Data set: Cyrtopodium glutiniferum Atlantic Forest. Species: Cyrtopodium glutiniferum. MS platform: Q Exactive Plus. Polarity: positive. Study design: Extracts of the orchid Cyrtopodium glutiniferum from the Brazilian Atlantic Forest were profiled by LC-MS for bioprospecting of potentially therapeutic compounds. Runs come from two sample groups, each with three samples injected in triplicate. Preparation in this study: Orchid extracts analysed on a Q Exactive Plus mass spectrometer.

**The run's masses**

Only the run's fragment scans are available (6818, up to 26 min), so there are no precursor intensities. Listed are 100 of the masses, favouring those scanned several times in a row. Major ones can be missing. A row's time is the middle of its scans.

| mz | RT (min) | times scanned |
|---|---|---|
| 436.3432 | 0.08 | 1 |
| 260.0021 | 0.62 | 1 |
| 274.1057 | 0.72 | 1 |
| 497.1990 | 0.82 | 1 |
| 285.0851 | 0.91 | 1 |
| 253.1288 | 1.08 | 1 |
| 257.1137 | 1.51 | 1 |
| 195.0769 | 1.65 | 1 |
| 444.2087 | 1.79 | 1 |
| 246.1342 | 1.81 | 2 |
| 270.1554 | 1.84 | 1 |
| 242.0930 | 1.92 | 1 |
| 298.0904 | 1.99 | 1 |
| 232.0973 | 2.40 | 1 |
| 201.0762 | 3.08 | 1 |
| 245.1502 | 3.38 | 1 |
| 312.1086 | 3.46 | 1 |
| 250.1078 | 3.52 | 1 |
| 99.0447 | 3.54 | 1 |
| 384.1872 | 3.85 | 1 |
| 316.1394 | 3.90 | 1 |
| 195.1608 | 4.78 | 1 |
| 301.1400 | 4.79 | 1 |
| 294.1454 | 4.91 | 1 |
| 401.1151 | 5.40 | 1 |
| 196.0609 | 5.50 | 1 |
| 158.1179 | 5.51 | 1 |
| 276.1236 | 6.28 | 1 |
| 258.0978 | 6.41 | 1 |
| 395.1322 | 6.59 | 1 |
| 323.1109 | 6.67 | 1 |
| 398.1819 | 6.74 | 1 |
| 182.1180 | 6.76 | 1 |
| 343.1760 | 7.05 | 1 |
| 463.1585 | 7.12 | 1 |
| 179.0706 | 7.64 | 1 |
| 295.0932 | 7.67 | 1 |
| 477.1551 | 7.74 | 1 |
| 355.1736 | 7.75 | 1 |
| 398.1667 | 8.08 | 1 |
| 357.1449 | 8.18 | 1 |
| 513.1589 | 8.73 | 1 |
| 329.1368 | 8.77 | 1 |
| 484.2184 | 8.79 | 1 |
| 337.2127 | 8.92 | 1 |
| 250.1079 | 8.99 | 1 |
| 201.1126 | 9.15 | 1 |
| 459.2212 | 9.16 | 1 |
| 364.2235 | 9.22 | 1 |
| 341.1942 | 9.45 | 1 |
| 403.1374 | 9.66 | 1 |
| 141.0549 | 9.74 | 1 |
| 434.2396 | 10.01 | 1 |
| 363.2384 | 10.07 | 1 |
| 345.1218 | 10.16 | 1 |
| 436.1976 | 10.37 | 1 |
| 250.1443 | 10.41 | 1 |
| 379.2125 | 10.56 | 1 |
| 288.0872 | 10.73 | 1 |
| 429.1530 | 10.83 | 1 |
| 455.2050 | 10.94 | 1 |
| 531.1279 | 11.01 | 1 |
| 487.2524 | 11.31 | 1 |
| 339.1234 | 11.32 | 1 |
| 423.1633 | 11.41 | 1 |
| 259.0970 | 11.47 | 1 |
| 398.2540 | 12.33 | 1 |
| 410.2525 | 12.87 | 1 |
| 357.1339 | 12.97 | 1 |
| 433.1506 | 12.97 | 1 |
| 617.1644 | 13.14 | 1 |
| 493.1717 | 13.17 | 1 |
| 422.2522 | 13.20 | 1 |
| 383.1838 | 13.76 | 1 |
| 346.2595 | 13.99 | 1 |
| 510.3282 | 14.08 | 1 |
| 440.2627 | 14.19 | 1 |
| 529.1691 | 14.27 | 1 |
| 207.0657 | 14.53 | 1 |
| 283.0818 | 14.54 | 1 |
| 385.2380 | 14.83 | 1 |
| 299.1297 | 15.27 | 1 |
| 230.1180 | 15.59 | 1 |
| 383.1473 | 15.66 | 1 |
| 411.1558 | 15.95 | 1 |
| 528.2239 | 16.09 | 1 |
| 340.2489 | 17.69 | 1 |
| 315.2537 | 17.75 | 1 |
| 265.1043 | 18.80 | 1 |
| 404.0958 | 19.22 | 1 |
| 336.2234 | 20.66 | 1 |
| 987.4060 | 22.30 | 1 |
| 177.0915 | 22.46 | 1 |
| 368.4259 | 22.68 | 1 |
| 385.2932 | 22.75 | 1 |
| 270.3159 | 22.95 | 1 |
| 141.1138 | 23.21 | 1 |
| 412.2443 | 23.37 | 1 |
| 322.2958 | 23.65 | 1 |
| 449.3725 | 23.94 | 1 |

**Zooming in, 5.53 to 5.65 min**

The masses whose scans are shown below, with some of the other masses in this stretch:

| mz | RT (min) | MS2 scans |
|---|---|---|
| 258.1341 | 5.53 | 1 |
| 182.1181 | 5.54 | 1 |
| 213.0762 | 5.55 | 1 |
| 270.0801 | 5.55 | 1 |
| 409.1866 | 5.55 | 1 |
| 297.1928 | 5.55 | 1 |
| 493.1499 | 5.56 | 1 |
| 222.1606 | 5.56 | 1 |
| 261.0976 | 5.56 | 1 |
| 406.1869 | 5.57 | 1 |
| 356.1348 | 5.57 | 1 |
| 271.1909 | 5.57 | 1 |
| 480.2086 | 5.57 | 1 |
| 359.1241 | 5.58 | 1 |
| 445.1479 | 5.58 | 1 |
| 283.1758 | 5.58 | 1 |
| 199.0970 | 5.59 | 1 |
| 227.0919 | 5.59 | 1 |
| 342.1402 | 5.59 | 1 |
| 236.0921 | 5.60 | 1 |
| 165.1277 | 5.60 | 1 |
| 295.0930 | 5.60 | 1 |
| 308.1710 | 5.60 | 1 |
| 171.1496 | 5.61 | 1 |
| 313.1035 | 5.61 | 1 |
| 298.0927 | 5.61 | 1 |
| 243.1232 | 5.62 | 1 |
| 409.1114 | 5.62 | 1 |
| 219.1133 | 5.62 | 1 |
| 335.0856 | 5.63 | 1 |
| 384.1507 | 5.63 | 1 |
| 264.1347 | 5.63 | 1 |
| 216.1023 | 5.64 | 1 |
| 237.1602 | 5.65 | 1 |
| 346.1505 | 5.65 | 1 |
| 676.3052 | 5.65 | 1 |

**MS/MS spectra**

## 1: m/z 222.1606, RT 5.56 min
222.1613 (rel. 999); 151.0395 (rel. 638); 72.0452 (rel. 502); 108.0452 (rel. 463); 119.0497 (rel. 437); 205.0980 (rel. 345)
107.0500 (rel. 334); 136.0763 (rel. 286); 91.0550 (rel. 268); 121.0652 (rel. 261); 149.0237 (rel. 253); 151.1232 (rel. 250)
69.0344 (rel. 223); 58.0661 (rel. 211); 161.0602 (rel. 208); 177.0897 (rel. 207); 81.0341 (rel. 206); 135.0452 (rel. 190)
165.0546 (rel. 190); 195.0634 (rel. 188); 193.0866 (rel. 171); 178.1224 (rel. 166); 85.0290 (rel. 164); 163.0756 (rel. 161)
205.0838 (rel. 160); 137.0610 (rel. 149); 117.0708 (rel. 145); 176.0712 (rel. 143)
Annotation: Tentative composition C12H20N3O+. A better scan would help confirm this. (p = 0.85).
Peaks: 58.0661 C3H8N+ loss of C9H12N2O; 69.0344 C4H5O+ loss of C8H15N3; 72.0452 C3H6NO+ loss of C9H14N2; 81.0341 C5H5O+ loss of C7H15N3; 91.0550 C7H7+ loss of C5H13N3O; 107.0500 C7H7O+ loss of C5H13N3; 108.0452 C6H6NO+ loss of C6H14N2; 117.0708 C9H9+ loss of C3H11N3O; 119.0497 C8H7O+ loss of C4H13N3; 121.0652 C8H9O+ loss of C4H11N3; 136.0763 C8H10NO+ loss of C4H10N2; 151.1232 C9H15N2+ loss of C3H5NO; 222.1613 C12H20N3O+ (precursor)

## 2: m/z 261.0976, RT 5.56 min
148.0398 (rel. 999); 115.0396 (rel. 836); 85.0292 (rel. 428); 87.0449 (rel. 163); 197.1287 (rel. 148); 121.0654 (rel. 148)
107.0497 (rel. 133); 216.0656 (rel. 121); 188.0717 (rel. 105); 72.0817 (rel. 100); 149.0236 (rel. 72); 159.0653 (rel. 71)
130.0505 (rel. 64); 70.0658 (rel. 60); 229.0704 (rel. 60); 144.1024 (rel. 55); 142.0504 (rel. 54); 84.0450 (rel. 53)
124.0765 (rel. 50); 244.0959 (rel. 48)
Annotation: Composition C11H17O7+; not identified further. A better scan would help confirm this. (p = 0.97).
Peaks: 85.0292 C4H5O2+ loss of C7H12O5; 87.0449 C4H7O2+ loss of C7H10O5; 107.0497 C7H7O+ loss of C4H10O6; 115.0396 C5H7O3+ loss of C6H10O4; 121.0654 C8H9O+ loss of C3H8O6; 149.0236 C8H5O3+; 159.0653 C7H11O4+ loss of C4H6O3

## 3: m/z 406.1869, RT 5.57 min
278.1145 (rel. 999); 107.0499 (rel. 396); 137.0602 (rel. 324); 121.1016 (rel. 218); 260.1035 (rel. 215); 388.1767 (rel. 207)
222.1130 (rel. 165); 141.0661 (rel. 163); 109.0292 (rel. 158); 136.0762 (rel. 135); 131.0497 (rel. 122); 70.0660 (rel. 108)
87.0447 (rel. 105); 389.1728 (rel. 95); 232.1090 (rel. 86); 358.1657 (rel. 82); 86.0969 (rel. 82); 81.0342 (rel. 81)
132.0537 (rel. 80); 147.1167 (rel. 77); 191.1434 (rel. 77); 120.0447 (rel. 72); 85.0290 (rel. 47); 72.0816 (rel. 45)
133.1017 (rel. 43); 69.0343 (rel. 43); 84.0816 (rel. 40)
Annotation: Mass differences fit H2O to 388.1767. Small ions: 136.0762 C8H10NO+, 121.1016 C9H13+, 120.0447 C7H6NO+, 109.0292 C6H5O2+, 107.0499 C7H7O+, 87.0447 C4H7O2+, 86.0969 C5H12N+, 81.0342 C5H5O+, 70.0660 C4H8N+. No formula scored well. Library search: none.

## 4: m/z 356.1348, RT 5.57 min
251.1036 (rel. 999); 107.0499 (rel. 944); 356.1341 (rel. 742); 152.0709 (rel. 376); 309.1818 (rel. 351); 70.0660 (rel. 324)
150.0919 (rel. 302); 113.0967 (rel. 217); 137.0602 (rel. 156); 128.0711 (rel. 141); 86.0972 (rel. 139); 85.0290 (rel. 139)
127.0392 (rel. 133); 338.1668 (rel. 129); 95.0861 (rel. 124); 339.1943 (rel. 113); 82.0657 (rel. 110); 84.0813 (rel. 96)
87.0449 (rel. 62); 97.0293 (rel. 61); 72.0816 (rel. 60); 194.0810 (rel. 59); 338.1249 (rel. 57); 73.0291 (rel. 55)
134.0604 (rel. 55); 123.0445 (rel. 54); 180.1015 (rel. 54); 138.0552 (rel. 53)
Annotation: Likely formula C16H21NO8 ([M+H]+, ion C16H22NO8+). (p = 0.79).
Peaks: 70.0660 C4H8N+; 72.0816 C4H10N+; 73.0291 C3H5O2+; 82.0657 C5H8N+; 84.0813 C5H10N+; 85.0290 C4H5O2+; 86.0972 C5H12N+; 87.0449 C4H7O2+; 95.0861 C7H11+; 97.0293 C5H5O2+; 107.0499 C7H7O+; 113.0967 C7H13O+; 123.0445 C7H7O2+; 127.0392 C6H7O3+; 128.0711 C6H10NO2+; 134.0604 C8H8NO+; 137.0602 C8H9O2+; 138.0552 C7H8NO2+; 150.0919 C9H12NO+; 152.0709 C8H10NO2+; 338.1249 C16H20NO7+ loss of H2O; 356.1341 C16H22NO8+ (precursor)

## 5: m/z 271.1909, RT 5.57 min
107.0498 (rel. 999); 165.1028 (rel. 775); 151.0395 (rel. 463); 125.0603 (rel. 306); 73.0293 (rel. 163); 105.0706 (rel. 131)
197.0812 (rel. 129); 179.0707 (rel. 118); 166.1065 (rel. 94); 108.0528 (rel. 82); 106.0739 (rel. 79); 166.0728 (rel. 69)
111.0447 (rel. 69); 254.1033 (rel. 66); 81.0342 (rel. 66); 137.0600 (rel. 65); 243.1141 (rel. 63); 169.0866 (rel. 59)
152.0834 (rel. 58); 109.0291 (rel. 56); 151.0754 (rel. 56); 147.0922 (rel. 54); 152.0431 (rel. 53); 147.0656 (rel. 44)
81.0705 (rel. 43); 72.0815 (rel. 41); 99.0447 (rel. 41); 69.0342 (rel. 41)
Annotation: Composition C15H27O4+; not identified further. (p = 0.93).
Peaks: 69.0342 C4H5O+; 73.0293 C3H5O2+ loss of C12H22O2; 81.0342 C5H5O+ loss of C10H22O3; 81.0705 C6H9+ loss of C9H18O4; 99.0447 C5H7O2+ loss of C10H20O2; 105.0706 C8H9+; 107.0498 C7H7O+; 109.0291 C6H5O2+; 111.0447 C6H7O2+ loss of C9H20O2; 125.0603 C7H9O2+ loss of C8H18O2; 137.0600 C8H9O2+; 147.0656 C6H11O4+ loss of C9H16; 169.0866 C9H13O3+ loss of C6H14O

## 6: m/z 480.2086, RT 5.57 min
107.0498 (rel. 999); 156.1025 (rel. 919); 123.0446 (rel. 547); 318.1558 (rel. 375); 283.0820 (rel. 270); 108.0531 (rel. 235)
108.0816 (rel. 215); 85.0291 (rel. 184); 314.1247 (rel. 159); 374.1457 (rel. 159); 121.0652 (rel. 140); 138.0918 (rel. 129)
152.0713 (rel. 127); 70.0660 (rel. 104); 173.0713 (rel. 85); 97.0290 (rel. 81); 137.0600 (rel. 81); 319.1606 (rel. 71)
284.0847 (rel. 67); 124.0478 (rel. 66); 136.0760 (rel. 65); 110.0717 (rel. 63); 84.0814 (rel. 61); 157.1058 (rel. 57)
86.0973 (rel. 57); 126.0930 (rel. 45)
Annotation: Composition C20H34NO12+; not identified further. (p = 1.00).
Peaks: 85.0291 C4H5O2+; 97.0290 C5H5O2+; 107.0498 C7H7O+; 121.0652 C8H9O+; 123.0446 C7H7O2+; 137.0600 C8H9O2+; 152.0713 C8H10NO2+; 156.1025 C8H14NO2+; 314.1247 C14H20NO7+ loss of C6H14O5; 318.1558 C14H24NO7+ loss of C6H10O5; 374.1457 C16H24NO9+ loss of C4H10O3

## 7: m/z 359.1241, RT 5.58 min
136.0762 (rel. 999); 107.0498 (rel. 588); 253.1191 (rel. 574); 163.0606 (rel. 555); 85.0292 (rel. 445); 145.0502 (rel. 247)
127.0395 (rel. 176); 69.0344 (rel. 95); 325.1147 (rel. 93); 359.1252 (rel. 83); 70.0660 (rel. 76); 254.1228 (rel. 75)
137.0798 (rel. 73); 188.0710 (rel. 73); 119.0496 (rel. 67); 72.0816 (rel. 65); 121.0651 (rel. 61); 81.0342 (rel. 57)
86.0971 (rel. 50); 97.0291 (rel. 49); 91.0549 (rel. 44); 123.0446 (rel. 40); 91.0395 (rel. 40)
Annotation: Ranked ion formulas (unconfirmed): C18H19N2O6+, score 0.51. The first would be C18H18N2O6 as [M+H]+. Under C18H19N2O6+: fragments: 188.0710 C11H10NO2+, 163.0606 C6H11O5+, 145.0502 C6H9O4+, 136.0762 C8H10NO+, 127.0395 C6H7O3+, 123.0446 C7H7O2+, 121.0651 C8H9O+, 119.0496 C8H7O+, 107.0498 C7H7O+, 97.0291 C5H5O2+, 91.0549 C7H7+, 91.0395 C3H7O3+, 86.0971 C5H12N+, 85.0292 C4H5O2+, 81.0342 C5H5O+, 72.0816 C4H10N+, 70.0660 C4H8N+, 69.0344 C4H5O+. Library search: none.

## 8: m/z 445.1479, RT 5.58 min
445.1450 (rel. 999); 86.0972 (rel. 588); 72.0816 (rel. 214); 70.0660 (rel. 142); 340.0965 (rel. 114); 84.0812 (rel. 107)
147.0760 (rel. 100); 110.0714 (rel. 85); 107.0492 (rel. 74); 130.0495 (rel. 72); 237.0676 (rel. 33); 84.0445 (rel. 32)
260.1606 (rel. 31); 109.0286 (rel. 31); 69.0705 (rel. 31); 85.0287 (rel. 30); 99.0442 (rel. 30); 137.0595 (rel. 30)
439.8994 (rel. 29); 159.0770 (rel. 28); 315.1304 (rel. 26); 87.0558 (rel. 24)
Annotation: Small ions: 110.0714 C5H8N3+, 109.0286 C6H5O2+, 107.0492 C7H7O+, 99.0442 C5H7O2+, 86.0972 C5H12N+, 85.0287 C4H5O2+, 84.0812 C5H10N+, 84.0445 C4H6NO+, 72.0816 C4H10N+, 69.0705 C5H9+. Possible markers: 86.0972 (leucine or isoleucine immonium), 84.0812 (lysine or pipecolate immonium). No formula scored well. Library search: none.

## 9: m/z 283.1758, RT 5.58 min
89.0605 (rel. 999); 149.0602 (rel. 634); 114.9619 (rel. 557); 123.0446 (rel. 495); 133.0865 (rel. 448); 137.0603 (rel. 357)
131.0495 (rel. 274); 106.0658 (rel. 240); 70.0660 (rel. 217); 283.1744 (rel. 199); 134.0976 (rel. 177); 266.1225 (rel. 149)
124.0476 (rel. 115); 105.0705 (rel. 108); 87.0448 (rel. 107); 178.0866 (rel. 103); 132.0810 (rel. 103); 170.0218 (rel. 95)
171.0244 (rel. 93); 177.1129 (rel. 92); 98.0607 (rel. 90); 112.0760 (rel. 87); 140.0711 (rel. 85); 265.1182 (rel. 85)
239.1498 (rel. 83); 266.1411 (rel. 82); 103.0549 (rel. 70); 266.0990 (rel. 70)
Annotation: Small ions: 140.0711 C7H10NO2+, 133.0865 C6H13O3+, 112.0760 C6H10NO+, 106.0658 C7H8N+, 98.0607 C5H8NO+, 89.0605 C4H9O2+. Possible markers: 133.0865 (polyethylene glycol unit), 89.0605 (polyethylene glycol unit). No formula scored well. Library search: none.

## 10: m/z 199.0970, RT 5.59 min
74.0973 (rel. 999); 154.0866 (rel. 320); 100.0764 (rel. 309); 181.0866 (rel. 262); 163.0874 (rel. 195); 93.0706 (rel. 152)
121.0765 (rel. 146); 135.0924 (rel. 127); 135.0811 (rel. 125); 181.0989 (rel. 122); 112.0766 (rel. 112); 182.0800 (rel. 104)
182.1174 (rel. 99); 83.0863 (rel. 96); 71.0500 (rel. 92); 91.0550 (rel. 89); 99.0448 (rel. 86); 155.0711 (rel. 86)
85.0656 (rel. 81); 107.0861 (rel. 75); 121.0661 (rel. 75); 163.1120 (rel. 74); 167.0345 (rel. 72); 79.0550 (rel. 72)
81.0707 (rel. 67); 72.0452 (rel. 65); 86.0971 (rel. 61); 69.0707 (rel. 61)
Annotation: Likely formula C10H14O4 ([M+H]+, ion C10H15O4+). Much of the strong signal is not assigned to this ion.

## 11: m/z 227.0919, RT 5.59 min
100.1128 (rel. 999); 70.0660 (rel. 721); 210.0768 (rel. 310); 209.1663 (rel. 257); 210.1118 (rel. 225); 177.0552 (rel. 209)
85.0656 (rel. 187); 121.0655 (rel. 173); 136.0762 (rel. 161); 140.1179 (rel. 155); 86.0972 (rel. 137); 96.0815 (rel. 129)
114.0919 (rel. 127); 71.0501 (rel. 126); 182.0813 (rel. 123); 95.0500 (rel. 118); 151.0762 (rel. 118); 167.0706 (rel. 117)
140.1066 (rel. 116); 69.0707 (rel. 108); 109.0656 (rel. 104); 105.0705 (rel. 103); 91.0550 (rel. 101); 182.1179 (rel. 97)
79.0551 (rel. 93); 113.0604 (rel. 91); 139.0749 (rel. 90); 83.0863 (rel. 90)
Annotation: Mass differences fit C2H4O2 to 167.0706, C5H8O4 to 95.0500. Small ions: 151.0762 C9H11O2+, 136.0762 C8H10NO+, 121.0655 C8H9O+, 113.0604 C6H9O2+, 109.0656 C7H9O+, 105.0705 C8H9+, 96.0815 C6H10N+, 95.0500 C6H7O+, 91.0550 C7H7+, 85.0656 C5H9O+, 83.0863 C6H11+, 79.0551 C6H7+. Possible markers: 136.0762 (tyrosine immonium). No formula scored well. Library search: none.

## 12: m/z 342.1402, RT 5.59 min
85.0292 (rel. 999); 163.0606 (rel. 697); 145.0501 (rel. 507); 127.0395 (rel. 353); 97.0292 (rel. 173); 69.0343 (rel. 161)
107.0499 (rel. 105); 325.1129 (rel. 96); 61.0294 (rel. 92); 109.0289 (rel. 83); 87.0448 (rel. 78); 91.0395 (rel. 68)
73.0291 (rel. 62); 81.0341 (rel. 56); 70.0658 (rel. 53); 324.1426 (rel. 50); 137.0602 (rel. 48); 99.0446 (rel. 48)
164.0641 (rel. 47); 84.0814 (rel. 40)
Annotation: Composition C12H24NO10+; not identified further. (p = 1.00).
Peaks: 61.0294 C2H5O2+; 69.0343 C4H5O+; 73.0291 C3H5O2+; 81.0341 C5H5O+; 85.0292 C4H5O2+; 87.0448 C4H7O2+; 91.0395 C3H7O3+; 97.0292 C5H5O2+; 99.0446 C5H7O2+; 107.0499 C7H7O+; 109.0289 C6H5O2+; 127.0395 C6H7O3+; 137.0602 C8H9O2+; 145.0501 C6H9O4+ loss of C6H15NO6; 163.0606 C6H11O5+ loss of C6H13NO5

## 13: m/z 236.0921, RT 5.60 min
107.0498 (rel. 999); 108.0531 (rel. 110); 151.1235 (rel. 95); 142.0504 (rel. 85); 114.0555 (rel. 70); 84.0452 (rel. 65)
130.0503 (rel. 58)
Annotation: Composition C12H14NO4+; not identified further. (p = 1.00).
Peaks: 84.0452 C4H6NO+ loss of C8H8O3; 107.0498 C7H7O+ loss of C5H7NO3; 114.0555 C5H8NO2+ loss of C7H6O2; 130.0503 C5H8NO3+ loss of C7H6O; 142.0504 C6H8NO3+ loss of C6H6O

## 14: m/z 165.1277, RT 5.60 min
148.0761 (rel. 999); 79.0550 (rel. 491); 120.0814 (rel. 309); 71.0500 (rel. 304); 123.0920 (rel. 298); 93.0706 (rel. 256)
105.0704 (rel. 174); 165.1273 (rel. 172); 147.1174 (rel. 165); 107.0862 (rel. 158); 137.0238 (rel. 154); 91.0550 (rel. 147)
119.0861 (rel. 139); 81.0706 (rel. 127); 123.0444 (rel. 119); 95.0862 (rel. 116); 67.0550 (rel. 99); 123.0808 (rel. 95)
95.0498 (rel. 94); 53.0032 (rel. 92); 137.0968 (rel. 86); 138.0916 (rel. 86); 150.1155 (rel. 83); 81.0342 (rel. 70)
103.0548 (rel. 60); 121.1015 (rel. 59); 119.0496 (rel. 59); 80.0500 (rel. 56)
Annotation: Mass differences fit H2O to 147.1174, C2H6O to 119.0861. Small ions: 147.1174 C11H15+, 137.0968 C9H13O+, 123.0920 C7H11N2+, 123.0808 C8H11O+, 121.1015 C9H13+, 120.0814 C8H10N+, 119.0861 C9H11+, 107.0862 C8H11+, 105.0704 C8H9+, 95.0862 C7H11+, 95.0498 C6H7O+, 93.0706 C7H9+, 91.0550 C7H7+, 81.0706 C6H9+, 81.0342 C5H5O+, 79.0550 C6H7+, 71.0500 C4H7O+, 67.0550 C5H7+. Possible markers: 120.0814 (phenylalanine immonium). No formula scored well. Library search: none.

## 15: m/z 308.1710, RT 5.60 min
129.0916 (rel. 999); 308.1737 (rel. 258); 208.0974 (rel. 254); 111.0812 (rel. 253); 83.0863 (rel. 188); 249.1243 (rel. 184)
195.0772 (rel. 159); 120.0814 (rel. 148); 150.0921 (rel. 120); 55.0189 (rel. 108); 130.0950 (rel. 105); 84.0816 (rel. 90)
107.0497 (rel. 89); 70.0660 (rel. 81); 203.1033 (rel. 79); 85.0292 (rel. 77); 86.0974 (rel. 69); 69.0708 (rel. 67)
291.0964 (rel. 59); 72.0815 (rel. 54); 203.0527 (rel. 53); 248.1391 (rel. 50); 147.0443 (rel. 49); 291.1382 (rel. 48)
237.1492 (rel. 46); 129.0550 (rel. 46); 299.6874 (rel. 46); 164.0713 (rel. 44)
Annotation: Composition C13H26NO7+; not identified further. (p = 0.99).
Peaks: 55.0189 C3H3O+; 69.0708 C5H9+; 83.0863 C6H11+; 85.0292 C4H5O2+; 107.0497 C7H7O+; 111.0812 C7H11O+ loss of C6H15NO6; 129.0550 C6H9O3+ loss of C7H17NO4; 129.0916 C7H13O2+ loss of C6H13NO5; 147.0443 C9H7O2+; 150.0921 C9H12NO+; 164.0713 C9H10NO2+; 208.0974 C11H14NO3+; 308.1737 C13H26NO7+ (precursor)

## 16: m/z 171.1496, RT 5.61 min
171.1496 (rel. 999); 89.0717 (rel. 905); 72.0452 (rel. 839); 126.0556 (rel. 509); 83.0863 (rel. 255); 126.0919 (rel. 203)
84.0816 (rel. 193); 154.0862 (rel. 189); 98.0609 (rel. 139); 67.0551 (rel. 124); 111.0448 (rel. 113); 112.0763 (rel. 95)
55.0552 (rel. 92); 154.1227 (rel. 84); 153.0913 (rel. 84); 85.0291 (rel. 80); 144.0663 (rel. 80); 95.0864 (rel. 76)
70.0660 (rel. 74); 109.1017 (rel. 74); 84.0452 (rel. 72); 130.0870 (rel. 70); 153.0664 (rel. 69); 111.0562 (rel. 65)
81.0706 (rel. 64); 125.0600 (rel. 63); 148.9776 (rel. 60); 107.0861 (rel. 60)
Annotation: Likely formula C9H18N2O ([M+H]+, ion C9H19N2O+). (p = 0.91).
Candidates for C9H18N2O [M+H]+, with the chance of each: 3-Cyclohexyl-1,1-dimethylurea, CN(C)C(=O)NC1CCCCC1, p=0.19; other, p=0.81
Peaks: 55.0552 C4H7+ loss of C5H12N2O; 67.0551 C5H7+ loss of C4H12N2O; 70.0660 C4H8N+ loss of C5H11NO; 72.0452 C3H6NO+ loss of C6H13N; 81.0706 C6H9+ loss of C3H10N2O; 83.0863 C6H11+ loss of C3H8N2O; 84.0452 C4H6NO+ loss of C5H13N; 84.0816 C5H10N+ loss of C4H9NO; 89.0717 C3H9N2O+ loss of C6H10; 95.0864 C7H11+ loss of C2H8N2O; 98.0609 C5H8NO+ loss of C4H11N; 107.0861 C8H11+; 109.1017 C8H13+ loss of CH6N2O; 112.0763 C6H10NO+ loss of C3H9N; 126.0919 C7H12NO+ loss of C2H7N; 154.1227 C9H16NO+ loss of NH3; 171.1496 C9H19N2O+ (precursor)

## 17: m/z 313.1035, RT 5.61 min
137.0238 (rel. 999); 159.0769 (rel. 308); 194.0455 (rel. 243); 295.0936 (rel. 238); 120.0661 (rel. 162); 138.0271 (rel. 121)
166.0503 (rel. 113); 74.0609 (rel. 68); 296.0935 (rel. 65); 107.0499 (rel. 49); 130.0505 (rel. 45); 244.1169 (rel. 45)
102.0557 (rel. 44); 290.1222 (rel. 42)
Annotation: Tentatively CC(O)C(NC(=O)CNC(=O)c1cccc(O)c1O)C(=O)O or a related isomer (C13H16N2O7, [M+H]+). (p = 0.52). Likely class: Carboxylic acids and derivatives.
Candidates for C13H16N2O7 [M+H]+, with the chance of each: CC(O)C(NC(=O)CNC(=O)c1cccc(O)c1O)C(=O)O, p=0.46; other, p=0.54
Peaks: 74.0609 C3H8NO+; 102.0557 C4H8NO2+; 107.0499 C7H7O+; 120.0661 C4H10NO3+ loss of C9H7NO4; 130.0505 C5H8NO3+ loss of C8H9NO4; 137.0238 C7H5O3+ loss of C6H12N2O4; 159.0769 C6H11N2O3+ loss of C7H6O4; 166.0503 C8H8NO3+ loss of C5H9NO4; 194.0455 C9H8NO4+ loss of C4H9NO3; 295.0936 C13H15N2O6+ loss of H2O

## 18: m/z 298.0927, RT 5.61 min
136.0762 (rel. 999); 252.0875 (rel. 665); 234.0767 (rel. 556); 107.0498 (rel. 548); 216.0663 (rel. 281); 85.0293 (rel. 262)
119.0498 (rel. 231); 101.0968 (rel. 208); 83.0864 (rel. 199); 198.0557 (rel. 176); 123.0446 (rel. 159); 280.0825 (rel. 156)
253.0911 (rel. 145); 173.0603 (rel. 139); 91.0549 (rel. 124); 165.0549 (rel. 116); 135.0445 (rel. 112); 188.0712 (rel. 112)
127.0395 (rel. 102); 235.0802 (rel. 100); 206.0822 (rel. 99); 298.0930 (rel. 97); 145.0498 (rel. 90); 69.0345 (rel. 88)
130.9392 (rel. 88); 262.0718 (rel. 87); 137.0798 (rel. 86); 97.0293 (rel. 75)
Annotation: Tentatively O=C(O)CC(O)C(=O)NC(Cc1ccc(O)cc1)C(=O)O or a related isomer (C13H15NO7, [M+H]+). (p = 0.51). Likely class: Carboxylic acids and derivatives.
Candidates for C13H15NO7 [M+H]+, with the chance of each: O=C(O)CC(O)C(=O)NC(Cc1ccc(O)cc1)C(=O)O, p=0.28; O=C(CC(O)C(=O)O)NC(Cc1ccc(O)cc1)C(=O)O (in silico), p=0.04; other, p=0.68
Peaks: 69.0345 C4H5O+; 83.0864 C6H11+; 85.0293 C4H5O2+; 91.0549 C7H7+; 97.0293 C5H5O2+; 107.0498 C7H7O+ loss of C6H9NO6; 119.0498 C8H7O+ loss of C5H9NO6; 123.0446 C7H7O2+ loss of C6H9NO5; 127.0395 C6H7O3+ loss of C7H9NO4; 135.0445 C8H7O2+ loss of C5H9NO5; 136.0762 C8H10NO+ loss of C5H6O6; 145.0498 C6H9O4+ loss of C7H7NO3; 165.0549 C9H9O3+ loss of C4H7NO4; 173.0603 C11H9O2+ loss of C2H7NO5; 188.0712 C11H10NO2+ loss of C2H6O5; 198.0557 C12H8NO2+; 206.0822 C11H12NO3+ loss of C2H4O4; 216.0663 C12H10NO3+; 234.0767 C12H12NO4+ loss of CH2O2 + H2O; 252.0875 C12H14NO5+ loss of CH2O2; 262.0718 C13H12NO5+ loss of 2 H2O; 280.0825 C13H14NO6+ loss of H2O; 298.0930 C13H16NO7+ (precursor)

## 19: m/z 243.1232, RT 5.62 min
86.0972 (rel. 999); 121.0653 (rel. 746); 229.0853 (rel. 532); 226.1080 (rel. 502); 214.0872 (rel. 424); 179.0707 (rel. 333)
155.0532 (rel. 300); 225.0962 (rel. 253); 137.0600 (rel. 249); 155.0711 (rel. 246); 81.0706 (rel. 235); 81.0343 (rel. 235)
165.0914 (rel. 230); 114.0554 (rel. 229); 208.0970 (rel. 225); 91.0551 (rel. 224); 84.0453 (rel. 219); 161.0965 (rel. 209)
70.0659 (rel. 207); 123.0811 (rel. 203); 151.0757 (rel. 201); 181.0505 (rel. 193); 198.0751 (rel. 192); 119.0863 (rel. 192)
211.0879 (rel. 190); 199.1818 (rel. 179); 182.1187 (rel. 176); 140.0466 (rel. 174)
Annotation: Mass differences fit C6H10O5 to 81.0706. Small ions: 155.0711 C8H11O3+, 123.0811 C8H11O+, 121.0653 C8H9O+, 119.0863 C9H11+, 91.0551 C7H7+, 86.0972 C5H12N+, 81.0706 C6H9+, 81.0343 C5H5O+, 70.0659 C4H8N+. Possible markers: 91.0551 (benzyl or tropylium), 70.0659 (proline immonium). No formula scored well. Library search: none.

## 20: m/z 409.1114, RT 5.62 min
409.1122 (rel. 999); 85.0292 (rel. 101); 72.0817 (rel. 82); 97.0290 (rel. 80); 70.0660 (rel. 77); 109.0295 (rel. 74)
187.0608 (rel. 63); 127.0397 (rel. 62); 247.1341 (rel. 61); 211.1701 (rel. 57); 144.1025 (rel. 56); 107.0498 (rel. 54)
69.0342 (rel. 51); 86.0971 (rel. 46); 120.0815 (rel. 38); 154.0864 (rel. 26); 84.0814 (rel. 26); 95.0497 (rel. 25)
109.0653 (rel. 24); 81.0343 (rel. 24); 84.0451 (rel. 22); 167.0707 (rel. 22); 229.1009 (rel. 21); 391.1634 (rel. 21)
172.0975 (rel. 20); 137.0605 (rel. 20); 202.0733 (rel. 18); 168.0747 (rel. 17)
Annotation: Small ions: 172.0975 C8H14NO3+, 144.1025 C7H14NO2+, 137.0605 C8H9O2+, 127.0397 C6H7O3+, 120.0815 C8H10N+, 109.0653 C7H9O+, 107.0498 C7H7O+, 97.0290 C5H5O2+, 95.0497 C6H7O+, 86.0971 C5H12N+, 85.0292 C4H5O2+, 84.0814 C5H10N+, 84.0451 C4H6NO+, 81.0343 C5H5O+, 70.0660 C4H8N+, 69.0342 C4H5O+. Possible markers: 120.0815 (phenylalanine immonium), 86.0971 (leucine or isoleucine immonium), 84.0814 (lysine or pipecolate immonium). No formula scored well. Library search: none.

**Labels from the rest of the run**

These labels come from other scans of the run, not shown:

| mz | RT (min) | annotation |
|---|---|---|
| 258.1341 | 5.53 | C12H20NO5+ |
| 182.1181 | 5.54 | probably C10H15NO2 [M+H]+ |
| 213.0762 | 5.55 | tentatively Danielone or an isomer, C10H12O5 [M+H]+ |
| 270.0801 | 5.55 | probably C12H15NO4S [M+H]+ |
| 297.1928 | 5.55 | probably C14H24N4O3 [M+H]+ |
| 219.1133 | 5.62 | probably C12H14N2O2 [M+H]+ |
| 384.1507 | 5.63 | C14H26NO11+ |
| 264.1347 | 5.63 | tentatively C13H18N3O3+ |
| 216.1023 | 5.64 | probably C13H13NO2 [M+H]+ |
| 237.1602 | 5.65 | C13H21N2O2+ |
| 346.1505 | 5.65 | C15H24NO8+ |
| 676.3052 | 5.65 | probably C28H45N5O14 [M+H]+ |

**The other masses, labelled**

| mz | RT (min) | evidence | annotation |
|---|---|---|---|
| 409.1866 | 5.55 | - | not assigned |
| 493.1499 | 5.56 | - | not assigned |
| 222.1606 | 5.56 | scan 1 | tentatively C12H20N3O+ |
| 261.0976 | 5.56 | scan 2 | probably C11H17O7+ |
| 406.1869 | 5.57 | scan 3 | not assigned |
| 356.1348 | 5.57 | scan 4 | probably C16H21NO8 [M+H]+ |
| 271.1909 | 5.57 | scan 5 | C15H27O4+ |
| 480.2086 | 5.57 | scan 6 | C20H34NO12+ |
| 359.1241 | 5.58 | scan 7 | not assigned |
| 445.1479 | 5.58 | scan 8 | not assigned |
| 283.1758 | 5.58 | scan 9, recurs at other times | not assigned (perhaps background, or a peak's tail) |
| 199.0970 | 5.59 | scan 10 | probably C10H14O4 [M+H]+ (the spectrum may be mixed) |
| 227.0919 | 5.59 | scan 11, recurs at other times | not assigned (perhaps background, or a peak's tail) |
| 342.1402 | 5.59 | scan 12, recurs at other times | C12H24NO10+ (perhaps background, or a peak's tail) |
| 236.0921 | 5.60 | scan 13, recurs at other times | C12H14NO4+ (perhaps background, or a peak's tail) |
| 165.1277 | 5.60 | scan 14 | not assigned |
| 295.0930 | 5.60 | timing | probably [M+H-H2O]+ of the molecule that gives 313.1035 (tentatively CC(O)C(NC(=O)CNC(=O)c1cccc(O)c1O)C(=O)O or an isomer) |
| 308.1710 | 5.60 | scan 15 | C13H26NO7+ |
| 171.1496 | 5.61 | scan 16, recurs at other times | probably C9H18N2O [M+H]+ (perhaps background, or a peak's tail) |
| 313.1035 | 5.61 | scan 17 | tentatively CC(O)C(NC(=O)CNC(=O)c1cccc(O)c1O)C(=O)O or an isomer, C13H16N2O7 [M+H]+ |
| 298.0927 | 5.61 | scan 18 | tentatively O=C(O)CC(O)C(=O)NC(Cc1ccc(O)cc1)C(=O)O or an isomer, C13H15NO7 [M+H]+ |
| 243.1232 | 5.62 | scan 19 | not assigned |
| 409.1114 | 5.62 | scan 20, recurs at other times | not assigned (perhaps background, or a peak's tail) |
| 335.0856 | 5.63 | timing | probably [M+Na]+ of the molecule that gives 313.1035 (tentatively CC(O)C(NC(=O)CNC(=O)c1cccc(O)c1O)C(=O)O or an isomer) |

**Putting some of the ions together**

- At 5.61 min, 3 masses probably come from one molecule, tentatively CC(O)C(NC(=O)CNC(=O)c1cccc(O)c1O)C(=O)O or an isomer (C13H16N2O7): 313.1035 [M+H]+, 335.0856 [M+Na]+ and 295.0930 [M+H-H2O]+.